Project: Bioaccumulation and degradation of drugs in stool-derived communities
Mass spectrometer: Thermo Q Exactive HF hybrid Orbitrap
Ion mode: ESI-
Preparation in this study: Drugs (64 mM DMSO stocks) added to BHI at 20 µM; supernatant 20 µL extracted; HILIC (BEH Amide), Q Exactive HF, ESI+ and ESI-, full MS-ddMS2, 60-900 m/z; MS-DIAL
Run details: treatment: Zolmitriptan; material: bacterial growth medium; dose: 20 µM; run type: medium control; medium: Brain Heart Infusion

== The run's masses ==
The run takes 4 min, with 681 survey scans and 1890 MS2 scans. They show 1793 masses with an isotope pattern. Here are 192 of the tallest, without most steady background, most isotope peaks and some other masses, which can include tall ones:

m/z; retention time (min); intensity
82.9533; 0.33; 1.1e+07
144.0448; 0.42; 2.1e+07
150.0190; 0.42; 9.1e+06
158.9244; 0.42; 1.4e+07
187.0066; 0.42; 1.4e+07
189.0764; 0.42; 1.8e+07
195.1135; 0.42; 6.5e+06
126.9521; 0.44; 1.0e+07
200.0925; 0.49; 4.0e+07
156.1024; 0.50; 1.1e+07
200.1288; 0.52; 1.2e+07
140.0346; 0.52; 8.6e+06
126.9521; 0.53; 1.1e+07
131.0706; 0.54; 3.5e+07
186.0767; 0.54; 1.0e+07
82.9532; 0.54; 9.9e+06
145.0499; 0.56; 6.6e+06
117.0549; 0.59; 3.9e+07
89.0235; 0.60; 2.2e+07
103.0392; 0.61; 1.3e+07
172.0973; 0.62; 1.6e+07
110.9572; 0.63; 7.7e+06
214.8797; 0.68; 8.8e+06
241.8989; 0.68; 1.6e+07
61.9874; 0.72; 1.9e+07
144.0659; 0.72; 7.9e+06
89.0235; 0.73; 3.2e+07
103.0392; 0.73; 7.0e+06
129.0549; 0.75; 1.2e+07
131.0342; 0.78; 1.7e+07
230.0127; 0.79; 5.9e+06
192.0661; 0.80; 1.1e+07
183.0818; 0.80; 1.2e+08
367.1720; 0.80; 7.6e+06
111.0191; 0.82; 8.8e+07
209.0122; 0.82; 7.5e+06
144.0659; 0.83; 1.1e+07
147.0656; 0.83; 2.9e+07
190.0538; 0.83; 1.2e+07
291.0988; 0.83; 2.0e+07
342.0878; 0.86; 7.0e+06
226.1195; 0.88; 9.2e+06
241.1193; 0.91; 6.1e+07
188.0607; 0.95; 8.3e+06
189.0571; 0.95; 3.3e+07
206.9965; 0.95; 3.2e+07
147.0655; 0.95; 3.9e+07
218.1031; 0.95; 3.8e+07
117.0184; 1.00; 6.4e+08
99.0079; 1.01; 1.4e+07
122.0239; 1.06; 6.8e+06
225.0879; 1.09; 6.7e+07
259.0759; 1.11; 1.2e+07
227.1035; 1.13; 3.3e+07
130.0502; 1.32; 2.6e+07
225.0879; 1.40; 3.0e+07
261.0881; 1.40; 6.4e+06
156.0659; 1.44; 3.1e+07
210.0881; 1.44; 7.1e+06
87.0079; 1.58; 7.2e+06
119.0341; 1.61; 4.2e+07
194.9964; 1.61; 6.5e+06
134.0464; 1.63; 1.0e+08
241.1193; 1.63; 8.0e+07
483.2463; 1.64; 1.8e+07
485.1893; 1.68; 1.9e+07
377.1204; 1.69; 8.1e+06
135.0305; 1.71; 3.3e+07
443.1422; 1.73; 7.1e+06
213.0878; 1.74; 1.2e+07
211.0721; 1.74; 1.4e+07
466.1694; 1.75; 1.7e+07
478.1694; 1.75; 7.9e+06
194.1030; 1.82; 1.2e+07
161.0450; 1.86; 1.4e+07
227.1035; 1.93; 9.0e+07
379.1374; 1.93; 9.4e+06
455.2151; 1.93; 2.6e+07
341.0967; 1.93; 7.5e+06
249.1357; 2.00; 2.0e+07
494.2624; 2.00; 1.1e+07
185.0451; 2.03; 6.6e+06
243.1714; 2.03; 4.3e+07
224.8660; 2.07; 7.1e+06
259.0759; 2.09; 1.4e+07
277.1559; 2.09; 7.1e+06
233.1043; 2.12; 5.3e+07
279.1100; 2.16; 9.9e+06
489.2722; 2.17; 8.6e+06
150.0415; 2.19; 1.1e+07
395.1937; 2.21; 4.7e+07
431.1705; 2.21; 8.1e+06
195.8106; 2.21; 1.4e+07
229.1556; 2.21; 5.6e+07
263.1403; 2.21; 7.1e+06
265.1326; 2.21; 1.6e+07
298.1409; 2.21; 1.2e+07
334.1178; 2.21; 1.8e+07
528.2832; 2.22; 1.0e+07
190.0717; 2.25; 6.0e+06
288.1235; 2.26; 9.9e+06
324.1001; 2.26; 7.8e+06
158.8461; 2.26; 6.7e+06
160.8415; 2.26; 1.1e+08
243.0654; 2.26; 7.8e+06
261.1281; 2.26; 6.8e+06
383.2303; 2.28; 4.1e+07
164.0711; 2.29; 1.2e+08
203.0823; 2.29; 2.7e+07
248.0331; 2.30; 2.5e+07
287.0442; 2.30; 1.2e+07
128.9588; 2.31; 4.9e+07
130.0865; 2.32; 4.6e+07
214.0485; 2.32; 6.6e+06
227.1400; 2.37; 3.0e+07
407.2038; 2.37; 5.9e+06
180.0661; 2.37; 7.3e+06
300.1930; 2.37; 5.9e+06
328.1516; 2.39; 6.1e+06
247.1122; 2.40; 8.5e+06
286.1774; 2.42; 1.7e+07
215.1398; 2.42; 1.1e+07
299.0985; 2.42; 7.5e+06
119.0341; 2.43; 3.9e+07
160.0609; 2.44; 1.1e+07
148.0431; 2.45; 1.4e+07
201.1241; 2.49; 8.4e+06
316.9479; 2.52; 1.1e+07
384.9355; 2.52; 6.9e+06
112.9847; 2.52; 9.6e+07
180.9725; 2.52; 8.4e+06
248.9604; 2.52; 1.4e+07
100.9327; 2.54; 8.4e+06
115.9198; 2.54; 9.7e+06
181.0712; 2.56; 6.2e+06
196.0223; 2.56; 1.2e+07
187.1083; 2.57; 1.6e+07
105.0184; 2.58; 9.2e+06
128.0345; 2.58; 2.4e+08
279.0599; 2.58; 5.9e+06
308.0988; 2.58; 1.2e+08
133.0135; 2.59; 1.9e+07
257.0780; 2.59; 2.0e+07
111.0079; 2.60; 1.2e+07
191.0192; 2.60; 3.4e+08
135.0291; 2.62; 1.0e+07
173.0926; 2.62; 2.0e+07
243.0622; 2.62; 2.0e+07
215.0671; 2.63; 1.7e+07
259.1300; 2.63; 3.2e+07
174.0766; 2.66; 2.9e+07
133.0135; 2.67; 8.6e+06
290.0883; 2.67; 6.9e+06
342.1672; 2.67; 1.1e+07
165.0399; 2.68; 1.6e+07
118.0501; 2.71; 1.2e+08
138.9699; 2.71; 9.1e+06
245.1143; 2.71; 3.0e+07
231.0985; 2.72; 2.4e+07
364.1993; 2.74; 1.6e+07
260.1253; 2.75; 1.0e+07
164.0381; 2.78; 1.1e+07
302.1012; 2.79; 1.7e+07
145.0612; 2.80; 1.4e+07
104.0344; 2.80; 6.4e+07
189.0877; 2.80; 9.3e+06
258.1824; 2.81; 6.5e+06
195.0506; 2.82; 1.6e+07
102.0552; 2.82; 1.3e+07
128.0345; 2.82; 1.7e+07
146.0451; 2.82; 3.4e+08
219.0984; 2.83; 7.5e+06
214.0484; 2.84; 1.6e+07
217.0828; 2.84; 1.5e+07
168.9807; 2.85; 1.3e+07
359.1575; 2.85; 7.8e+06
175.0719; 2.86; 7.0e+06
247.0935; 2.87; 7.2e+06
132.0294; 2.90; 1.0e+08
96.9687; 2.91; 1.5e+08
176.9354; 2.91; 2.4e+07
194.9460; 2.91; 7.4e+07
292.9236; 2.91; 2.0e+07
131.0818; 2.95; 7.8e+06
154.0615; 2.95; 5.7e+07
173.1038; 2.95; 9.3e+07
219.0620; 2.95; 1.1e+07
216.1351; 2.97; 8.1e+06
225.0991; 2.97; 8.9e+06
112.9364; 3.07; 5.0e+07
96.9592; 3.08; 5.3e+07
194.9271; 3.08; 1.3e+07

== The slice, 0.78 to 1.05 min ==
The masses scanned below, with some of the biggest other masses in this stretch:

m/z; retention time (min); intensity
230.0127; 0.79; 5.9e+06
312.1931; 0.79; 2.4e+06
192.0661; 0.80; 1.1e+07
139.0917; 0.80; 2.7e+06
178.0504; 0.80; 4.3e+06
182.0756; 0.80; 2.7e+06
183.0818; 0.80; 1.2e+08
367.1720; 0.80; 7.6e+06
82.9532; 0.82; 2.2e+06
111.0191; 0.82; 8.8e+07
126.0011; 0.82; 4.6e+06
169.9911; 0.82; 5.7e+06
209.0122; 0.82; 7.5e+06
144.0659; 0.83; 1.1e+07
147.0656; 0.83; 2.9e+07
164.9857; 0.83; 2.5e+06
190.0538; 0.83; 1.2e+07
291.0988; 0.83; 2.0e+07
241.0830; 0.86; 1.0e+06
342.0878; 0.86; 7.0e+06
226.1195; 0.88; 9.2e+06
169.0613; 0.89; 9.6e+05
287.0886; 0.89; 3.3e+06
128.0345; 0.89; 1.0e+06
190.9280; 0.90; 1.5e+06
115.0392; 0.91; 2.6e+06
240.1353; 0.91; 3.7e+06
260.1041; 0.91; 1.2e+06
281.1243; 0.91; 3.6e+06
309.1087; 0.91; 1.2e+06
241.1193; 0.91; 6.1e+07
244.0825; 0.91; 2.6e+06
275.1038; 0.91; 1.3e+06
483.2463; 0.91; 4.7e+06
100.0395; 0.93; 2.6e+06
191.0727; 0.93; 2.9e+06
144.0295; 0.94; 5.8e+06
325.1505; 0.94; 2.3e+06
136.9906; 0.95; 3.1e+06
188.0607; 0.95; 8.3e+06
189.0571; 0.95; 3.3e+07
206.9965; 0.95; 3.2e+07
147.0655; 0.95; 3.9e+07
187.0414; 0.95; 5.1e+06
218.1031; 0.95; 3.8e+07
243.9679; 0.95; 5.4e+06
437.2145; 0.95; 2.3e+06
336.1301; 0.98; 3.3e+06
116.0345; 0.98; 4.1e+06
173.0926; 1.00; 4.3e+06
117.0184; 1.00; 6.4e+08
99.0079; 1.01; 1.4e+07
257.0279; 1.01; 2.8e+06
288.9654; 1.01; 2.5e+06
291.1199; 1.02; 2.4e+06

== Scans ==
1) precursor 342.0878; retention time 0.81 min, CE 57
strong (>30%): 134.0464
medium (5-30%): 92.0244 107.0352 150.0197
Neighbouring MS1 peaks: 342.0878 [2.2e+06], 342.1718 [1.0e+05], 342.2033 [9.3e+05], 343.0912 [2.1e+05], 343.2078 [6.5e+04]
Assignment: Ion formula C12H16N5O5S-; adduct and structure open.
Peaks: 150.0197: C7H4NO3-; 92.0244: C4H2N3-
Chance of each structure for C11H15N5O3S [M+HCOO]-: 5'-methylthioadenosine, CSCC1OC(n2cnc3c(N)ncnc32)C(O)C1O, p=0.22; not listed, p=0.78

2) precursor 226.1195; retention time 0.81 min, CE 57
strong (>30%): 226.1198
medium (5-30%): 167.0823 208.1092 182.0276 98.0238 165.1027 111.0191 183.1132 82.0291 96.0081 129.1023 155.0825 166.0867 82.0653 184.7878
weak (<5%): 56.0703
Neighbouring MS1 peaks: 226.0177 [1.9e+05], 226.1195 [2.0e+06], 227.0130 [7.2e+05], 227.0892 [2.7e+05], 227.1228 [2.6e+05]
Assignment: Likely formula C10H17N3O3 ([M-H]-, ion C10H16N3O3-). Class: Carboxylic acids and derivatives.
Peaks: 226.1198: precursor; 208.1092: C10H14N3O2- loss of H2O; 183.1132: C9H15N2O2- loss of HNCO; 167.0823: C8H11N2O2- loss of C2H5NO; 166.0867: C9H12NO2- loss of CH4N2O; 165.1027: C9H13N2O- loss of CH3NO2; 155.0825: C7H11N2O2- loss of C3H5NO; 129.1023: C6H13N2O- loss of C4H3NO2; 111.0191: C4H3N2O2-; 98.0238: C4H4NO2-; 96.0081: C4H2NO2-; 82.0653: C5H8N-; 82.0291: C4H4NO-
Chance of each structure for C10H17N3O3 [M-H]-: CC(C)CC1NC(=O)C(CC(N)=O)NC1=O, p=0.44; Cordycedipeptide A, CCC(C)C1NC(=O)C(CC(N)=O)NC1=O, p=0.21; not listed, p=0.35

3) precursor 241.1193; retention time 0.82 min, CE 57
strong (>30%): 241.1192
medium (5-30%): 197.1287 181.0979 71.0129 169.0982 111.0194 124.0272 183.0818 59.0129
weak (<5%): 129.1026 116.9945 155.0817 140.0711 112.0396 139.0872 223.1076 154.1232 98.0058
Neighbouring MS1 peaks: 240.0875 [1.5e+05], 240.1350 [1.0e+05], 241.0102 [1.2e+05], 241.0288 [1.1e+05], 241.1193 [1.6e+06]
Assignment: Ion formula C11H17N2O4-; adduct and structure open.
Peaks: 241.1192: precursor; 223.1076: C11H15N2O3- loss of H2O; 197.1287: C10H17N2O2- loss of CO2; 181.0979: C9H13N2O2- loss of C2H4O2; 169.0982: C8H13N2O2- loss of C3H4O2; 155.0817: C7H11N2O2- loss of C4H6O2; 154.1232: C9H16NO- loss of C2HNO3; 140.0711: C7H10NO2-; 139.0872: C7H11N2O-; 129.1026: C6H13N2O-; 116.9945: C2HN2O4-; 112.0396: C5H6NO2-; 111.0194: C4H3N2O2-; 71.0129: C3H3O2-; 59.0129: C2H3O2-

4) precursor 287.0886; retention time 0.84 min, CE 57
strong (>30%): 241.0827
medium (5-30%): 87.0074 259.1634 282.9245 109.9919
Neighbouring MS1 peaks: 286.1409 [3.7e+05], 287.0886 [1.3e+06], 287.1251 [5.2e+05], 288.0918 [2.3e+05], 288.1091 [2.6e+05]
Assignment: Ion formula probably C9H20O8P-.
Peaks: 241.0827: C8H18O6P- loss of CH2O2; 87.0074: C3H3O3-

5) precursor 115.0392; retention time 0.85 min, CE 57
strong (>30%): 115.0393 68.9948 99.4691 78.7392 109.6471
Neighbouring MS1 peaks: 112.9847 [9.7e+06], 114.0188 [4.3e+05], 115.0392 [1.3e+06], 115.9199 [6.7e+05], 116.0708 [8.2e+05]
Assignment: Ion formula C5H7O3-; adduct and structure open. This scan alone may not settle the call. Some main peaks are unassigned, so the spectrum may be mixed.

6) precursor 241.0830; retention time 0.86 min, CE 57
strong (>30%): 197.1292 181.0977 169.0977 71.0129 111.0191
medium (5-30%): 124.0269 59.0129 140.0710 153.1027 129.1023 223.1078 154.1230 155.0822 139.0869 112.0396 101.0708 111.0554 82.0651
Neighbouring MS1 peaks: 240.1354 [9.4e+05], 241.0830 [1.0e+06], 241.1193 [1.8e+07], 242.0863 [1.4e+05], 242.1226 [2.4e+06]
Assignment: Ion formula probably C8H18O6P-. This ion alone may not settle the call. The spectrum may be mixed.

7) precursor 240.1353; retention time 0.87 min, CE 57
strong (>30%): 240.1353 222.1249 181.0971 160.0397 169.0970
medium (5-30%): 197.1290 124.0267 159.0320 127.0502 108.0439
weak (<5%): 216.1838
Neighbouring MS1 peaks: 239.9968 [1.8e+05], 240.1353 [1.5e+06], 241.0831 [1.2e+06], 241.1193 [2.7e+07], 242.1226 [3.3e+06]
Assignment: [M-H]- of C11H19N3O3; a weak lead is CC(C)CC1NC(=O)C(CCC(N)=O)NC1=O or something close to it.
Peaks: 240.1353: precursor; 222.1249: C11H16N3O2- loss of H2O; 197.1290: C10H17N2O2- loss of HNCO; 181.0971: C9H13N2O2- loss of C2H5NO; 169.0970: C8H13N2O2- loss of C3H5NO; 127.0502: C5H7N2O2-; 108.0439: C6H6NO-

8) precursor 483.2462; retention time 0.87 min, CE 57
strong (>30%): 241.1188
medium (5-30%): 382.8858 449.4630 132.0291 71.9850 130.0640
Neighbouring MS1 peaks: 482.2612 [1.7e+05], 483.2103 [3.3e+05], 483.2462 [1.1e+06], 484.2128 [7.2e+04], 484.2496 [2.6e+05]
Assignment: Ion formula C22H35N4O8-; adduct and structure open. This ion alone may not settle the call.
Peaks: 241.1188: C11H17N2O4-; 132.0291: C4H6NO4-; 130.0640: C9H8N-

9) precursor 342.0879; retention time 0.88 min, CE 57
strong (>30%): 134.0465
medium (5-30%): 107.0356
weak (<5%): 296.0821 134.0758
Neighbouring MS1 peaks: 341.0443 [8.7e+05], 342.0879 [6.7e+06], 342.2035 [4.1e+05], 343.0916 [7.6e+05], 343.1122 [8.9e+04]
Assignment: [M+HCOO]- of C11H15N5O3S, probably 5'-methylthioadenosine, CSCC1OC(n2cnc3c(N)ncnc32)C(O)C1O.
Peaks: 296.0821: C11H14N5O3S- loss of CH2O2
Chance of each structure for C11H15N5O3S [M+HCOO]-: 5'-methylthioadenosine, CSCC1OC(n2cnc3c(N)ncnc32)C(O)C1O, p=0.85; not listed, p=0.15

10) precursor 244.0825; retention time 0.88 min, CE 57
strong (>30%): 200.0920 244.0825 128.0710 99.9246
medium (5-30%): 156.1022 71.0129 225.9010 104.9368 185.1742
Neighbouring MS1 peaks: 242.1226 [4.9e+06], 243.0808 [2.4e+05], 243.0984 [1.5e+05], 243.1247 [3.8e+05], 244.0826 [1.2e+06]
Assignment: Ion formula probably C10H14NO6-.
Peaks: 244.0825: precursor; 200.0920: C9H14NO4- loss of CO2; 156.1022: C8H14NO2- loss of C2O4; 128.0710: C6H10NO2-; 71.0129: C3H3O2-

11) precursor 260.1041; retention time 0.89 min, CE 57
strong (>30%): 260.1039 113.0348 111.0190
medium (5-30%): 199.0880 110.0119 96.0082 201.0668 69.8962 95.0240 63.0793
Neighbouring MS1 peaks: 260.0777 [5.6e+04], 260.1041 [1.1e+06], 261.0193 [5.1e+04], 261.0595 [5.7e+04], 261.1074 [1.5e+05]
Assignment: Ion formula probably C13H14N3O3-.
Peaks: 260.1039: precursor; 201.0668: C11H9N2O2- loss of C2H5NO; 199.0880: C12H11N2O- loss of CH3NO2; 113.0348: C4H5N2O2-; 111.0190: C4H3N2O2-; 96.0082: C4H2NO2-; 95.0240: C4H3N2O-

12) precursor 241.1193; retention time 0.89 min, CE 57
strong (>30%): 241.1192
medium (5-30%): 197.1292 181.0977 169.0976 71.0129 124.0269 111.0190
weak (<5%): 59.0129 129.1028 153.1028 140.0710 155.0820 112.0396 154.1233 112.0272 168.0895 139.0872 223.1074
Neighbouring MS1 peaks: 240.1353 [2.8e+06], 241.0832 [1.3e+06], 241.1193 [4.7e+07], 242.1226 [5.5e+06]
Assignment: Ion formula C11H17N2O4-; adduct and structure open.
Peaks: 241.1192: precursor; 223.1074: C11H15N2O3- loss of H2O; 197.1292: C10H17N2O2- loss of CO2; 181.0977: C9H13N2O2- loss of C2H4O2; 169.0976: C8H13N2O2- loss of C3H4O2; 155.0820: C7H11N2O2- loss of C4H6O2; 154.1233: C9H16NO- loss of C2HNO3; 153.1028: C8H13N2O- loss of C3H4O3; 140.0710: C7H10NO2-; 139.0872: C7H11N2O-; 129.1028: C6H13N2O-; 112.0396: C5H6NO2-; 111.0190: C4H3N2O2-; 71.0129: C3H3O2-; 59.0129: C2H3O2-

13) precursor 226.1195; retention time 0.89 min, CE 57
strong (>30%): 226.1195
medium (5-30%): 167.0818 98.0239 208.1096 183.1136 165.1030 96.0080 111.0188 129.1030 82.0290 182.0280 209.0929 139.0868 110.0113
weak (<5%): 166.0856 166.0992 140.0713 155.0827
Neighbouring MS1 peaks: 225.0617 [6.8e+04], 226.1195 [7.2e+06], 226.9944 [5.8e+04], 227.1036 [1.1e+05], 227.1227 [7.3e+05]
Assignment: Ion formula C10H16N3O3-; adduct and structure open. Class: Carboxylic acids and derivatives.
Peaks: 226.1195: precursor; 209.0929: C10H13N2O3- loss of NH3; 208.1096: C10H14N3O2- loss of H2O; 183.1136: C9H15N2O2- loss of HNCO; 167.0818: C8H11N2O2- loss of C2H5NO; 166.0856: C9H12NO2- loss of CH4N2O; 165.1030: C9H13N2O- loss of CH3NO2; 155.0827: C7H11N2O2- loss of C3H5NO; 140.0713: C7H10NO2- loss of C3H6N2O; 139.0868: C7H11N2O- loss of C3H5NO2; 129.1030: C6H13N2O- loss of C4H3NO2; 111.0188: C4H3N2O2-; 98.0239: C4H4NO2-; 96.0080: C4H2NO2-; 82.0290: C4H4NO-

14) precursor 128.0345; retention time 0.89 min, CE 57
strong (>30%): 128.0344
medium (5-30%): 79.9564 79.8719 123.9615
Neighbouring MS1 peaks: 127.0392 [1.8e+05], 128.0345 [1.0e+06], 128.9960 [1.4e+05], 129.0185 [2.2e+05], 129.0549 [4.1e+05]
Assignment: Ion formula probably C5H6NO3-.

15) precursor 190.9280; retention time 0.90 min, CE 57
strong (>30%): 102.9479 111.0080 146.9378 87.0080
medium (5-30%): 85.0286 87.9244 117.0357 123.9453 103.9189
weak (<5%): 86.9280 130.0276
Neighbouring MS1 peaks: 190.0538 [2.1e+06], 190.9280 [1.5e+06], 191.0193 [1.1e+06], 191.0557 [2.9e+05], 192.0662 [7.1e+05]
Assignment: Likely inorganic or metal-containing ion. The spectrum may be mixed.

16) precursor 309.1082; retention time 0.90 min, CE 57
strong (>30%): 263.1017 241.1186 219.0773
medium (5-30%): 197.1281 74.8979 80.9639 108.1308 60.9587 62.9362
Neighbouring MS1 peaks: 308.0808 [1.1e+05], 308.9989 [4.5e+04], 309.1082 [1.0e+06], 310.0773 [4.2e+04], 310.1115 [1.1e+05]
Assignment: Ion formula C14H17N2O6-; adduct and structure open.
Peaks: 263.1017: C13H15N2O4- loss of CH2O2; 219.0773: C11H11N2O3- loss of C3H6O3

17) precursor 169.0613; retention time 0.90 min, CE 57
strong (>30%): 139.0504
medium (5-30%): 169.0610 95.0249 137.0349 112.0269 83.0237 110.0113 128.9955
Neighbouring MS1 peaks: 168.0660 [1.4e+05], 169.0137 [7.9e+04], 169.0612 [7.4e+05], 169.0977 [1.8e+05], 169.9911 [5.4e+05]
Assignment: Ion formula probably C7H9N2O3-.
Peaks: 169.0610: precursor; 139.0504: C6H7N2O2- loss of CH2O; 137.0349: C6H5N2O2- loss of CH4O; 95.0249: C4H3N2O- loss of C3H6O2; 83.0237: C3H3N2O- loss of C4H6O2

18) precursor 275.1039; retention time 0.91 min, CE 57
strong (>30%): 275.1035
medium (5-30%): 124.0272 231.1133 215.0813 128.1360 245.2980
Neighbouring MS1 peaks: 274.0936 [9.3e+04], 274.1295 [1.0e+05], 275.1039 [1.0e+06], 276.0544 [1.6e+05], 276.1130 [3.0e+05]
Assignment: Ion formula probably C14H15N2O4-.
Peaks: 275.1035: precursor; 231.1133: C13H15N2O2- loss of CO2; 215.0813: C12H11N2O2- loss of C2H4O2

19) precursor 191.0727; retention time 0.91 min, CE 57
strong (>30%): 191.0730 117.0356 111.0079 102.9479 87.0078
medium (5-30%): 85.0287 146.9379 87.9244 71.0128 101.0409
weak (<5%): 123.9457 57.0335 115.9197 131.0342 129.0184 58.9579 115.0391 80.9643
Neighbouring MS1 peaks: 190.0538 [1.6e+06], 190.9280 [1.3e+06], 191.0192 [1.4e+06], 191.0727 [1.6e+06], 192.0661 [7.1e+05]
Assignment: Ion formula probably C8H15O3S-. The call may need more than this one scan. The spectrum may be mixed.

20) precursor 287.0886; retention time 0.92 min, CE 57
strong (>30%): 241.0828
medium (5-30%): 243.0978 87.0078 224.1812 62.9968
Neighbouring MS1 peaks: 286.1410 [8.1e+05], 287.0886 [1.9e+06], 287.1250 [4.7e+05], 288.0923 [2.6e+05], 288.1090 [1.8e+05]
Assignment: Ion formula probably C9H20O8P-.
Peaks: 243.0978: C8H20O6P- loss of CO2; 241.0828: C8H18O6P- loss of CH2O2; 87.0078: C3H3O3-

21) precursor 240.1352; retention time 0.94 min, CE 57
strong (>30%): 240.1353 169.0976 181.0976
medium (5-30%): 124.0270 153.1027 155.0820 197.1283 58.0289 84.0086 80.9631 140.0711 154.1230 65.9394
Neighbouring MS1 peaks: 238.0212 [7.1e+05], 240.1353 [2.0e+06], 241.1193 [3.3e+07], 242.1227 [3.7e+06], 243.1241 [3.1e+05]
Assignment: [M-H]- of C11H19N3O3; a weak lead is CC(C)CC1NC(=O)C(CCC(N)=O)NC1=O or something close to it.
Peaks: 240.1353: precursor; 197.1283: C10H17N2O2- loss of HNCO; 181.0976: C9H13N2O2- loss of C2H5NO; 169.0976: C8H13N2O2- loss of C3H5NO; 155.0820: C7H11N2O2- loss of C4H7NO; 154.1230: C9H16NO- loss of C2H2N2O2; 153.1027: C8H13N2O- loss of C3H5NO2; 140.0711: C7H10NO2-; 84.0086: C3H2NO2-; 58.0289: C2H4NO-

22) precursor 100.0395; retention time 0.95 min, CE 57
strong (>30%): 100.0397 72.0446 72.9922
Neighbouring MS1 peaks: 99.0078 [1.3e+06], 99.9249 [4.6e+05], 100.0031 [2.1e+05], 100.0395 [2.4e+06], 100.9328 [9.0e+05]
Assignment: Ion formula C4H6NO2-; adduct and structure open. May be an in-source fragment.
Peaks: 100.0397: precursor; 72.0446: C3H6NO- loss of CO

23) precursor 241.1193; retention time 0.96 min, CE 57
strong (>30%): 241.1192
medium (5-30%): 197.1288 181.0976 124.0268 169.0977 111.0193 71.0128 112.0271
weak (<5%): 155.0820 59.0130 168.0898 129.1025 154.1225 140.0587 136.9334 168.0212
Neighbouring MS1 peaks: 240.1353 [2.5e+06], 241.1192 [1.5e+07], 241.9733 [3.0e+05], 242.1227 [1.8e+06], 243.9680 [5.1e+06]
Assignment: Ion formula C11H17N2O4-; adduct and structure open.
Peaks: 241.1192: precursor; 197.1288: C10H17N2O2- loss of CO2; 181.0976: C9H13N2O2- loss of C2H4O2; 169.0977: C8H13N2O2- loss of C3H4O2; 155.0820: C7H11N2O2- loss of C4H6O2; 154.1225: C9H16NO- loss of C2HNO3; 129.1025: C6H13N2O-; 111.0193: C4H3N2O2-; 71.0128: C3H3O2-; 59.0130: C2H3O2-

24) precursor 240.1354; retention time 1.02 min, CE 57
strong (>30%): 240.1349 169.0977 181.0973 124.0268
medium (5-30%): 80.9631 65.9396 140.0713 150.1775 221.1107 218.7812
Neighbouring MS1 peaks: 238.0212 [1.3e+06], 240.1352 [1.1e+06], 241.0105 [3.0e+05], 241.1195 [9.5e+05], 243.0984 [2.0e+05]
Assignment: Likely formula C11H19N3O3 ([M-H]-, ion C11H18N3O3-). Class: Carboxylic acids and derivatives.
Peaks: 240.1349: precursor; 181.0973: C9H13N2O2- loss of C2H5NO; 169.0977: C8H13N2O2- loss of C3H5NO; 140.0713: C7H10NO2-
Chance of each structure for C11H19N3O3 [M-H]-: CC(C)CC1NC(=O)C(CCC(N)=O)NC1=O, p=0.52; 3-(5-butan-2-yl-3,6-dioxopiperazin-2-yl)propanamide, CCC(C)C1NC(=O)C(CCC(N)=O)NC1=O (in silico), p=0.03; not listed, p=0.45

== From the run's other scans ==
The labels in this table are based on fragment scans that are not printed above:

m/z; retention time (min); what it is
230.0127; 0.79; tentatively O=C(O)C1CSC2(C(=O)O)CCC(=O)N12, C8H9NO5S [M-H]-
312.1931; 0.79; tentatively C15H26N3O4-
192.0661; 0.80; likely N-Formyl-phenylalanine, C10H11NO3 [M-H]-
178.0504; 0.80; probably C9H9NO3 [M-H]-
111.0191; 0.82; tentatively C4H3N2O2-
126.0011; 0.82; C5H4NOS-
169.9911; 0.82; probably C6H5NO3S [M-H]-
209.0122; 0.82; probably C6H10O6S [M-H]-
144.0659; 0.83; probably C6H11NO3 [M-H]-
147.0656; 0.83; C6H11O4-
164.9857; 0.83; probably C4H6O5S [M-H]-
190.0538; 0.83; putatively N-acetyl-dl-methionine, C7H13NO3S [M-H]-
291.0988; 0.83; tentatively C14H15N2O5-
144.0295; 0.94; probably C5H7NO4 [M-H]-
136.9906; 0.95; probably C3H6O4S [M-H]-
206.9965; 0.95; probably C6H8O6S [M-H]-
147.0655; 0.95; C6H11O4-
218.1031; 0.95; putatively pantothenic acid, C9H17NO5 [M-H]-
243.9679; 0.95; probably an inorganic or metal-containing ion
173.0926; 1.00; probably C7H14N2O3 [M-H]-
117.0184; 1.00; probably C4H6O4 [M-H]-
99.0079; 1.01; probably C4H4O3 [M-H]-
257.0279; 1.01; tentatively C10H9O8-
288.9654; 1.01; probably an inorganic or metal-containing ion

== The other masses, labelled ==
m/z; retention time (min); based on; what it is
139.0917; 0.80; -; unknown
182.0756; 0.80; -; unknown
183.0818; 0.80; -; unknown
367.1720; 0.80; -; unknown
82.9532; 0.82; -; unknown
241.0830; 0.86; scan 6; tentatively C8H18O6P- (the spectrum may be mixed)
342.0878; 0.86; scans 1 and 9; likely 5'-methylthioadenosine, C11H15N5O3S [M+HCOO]-
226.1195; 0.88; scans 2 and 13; probably C10H17N3O3 [M-H]-
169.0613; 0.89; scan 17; tentatively C7H9N2O3-
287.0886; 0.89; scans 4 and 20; tentatively C9H20O8P-
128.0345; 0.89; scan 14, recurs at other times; tentatively C5H6NO3- (perhaps background, or a peak's tail)
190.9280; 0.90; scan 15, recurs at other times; probably an inorganic or metal-containing ion (perhaps background, or a peak's tail)
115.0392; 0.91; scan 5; probably C5H7O3- (the spectrum may be mixed)
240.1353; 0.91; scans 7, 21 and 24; tentatively CC(C)CC1NC(=O)C(CCC(N)=O)NC1=O or an isomer, C11H19N3O3 [M-H]-
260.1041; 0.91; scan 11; tentatively C13H14N3O3-
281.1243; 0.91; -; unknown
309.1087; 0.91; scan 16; C14H17N2O6-
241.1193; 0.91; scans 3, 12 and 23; C11H17N2O4-
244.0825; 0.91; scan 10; tentatively C10H14NO6-
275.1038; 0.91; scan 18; tentatively C14H15N2O4-
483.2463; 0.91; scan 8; probably C22H35N4O8-
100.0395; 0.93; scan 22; probably C4H6NO2-
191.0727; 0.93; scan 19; tentatively C8H15O3S- (the spectrum may be mixed)
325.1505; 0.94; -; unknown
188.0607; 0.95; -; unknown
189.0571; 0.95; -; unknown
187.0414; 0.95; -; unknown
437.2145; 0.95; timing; probably [2M-H]- of the molecule that gives 218.1031 (putatively pantothenic acid)
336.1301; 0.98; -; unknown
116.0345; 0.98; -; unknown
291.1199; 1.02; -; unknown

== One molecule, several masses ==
- At 0.95 min, 2 masses probably come from one molecule, putatively pantothenic acid (C9H17NO5): 218.1031 [M-H]- and 437.2145 [2M-H]-.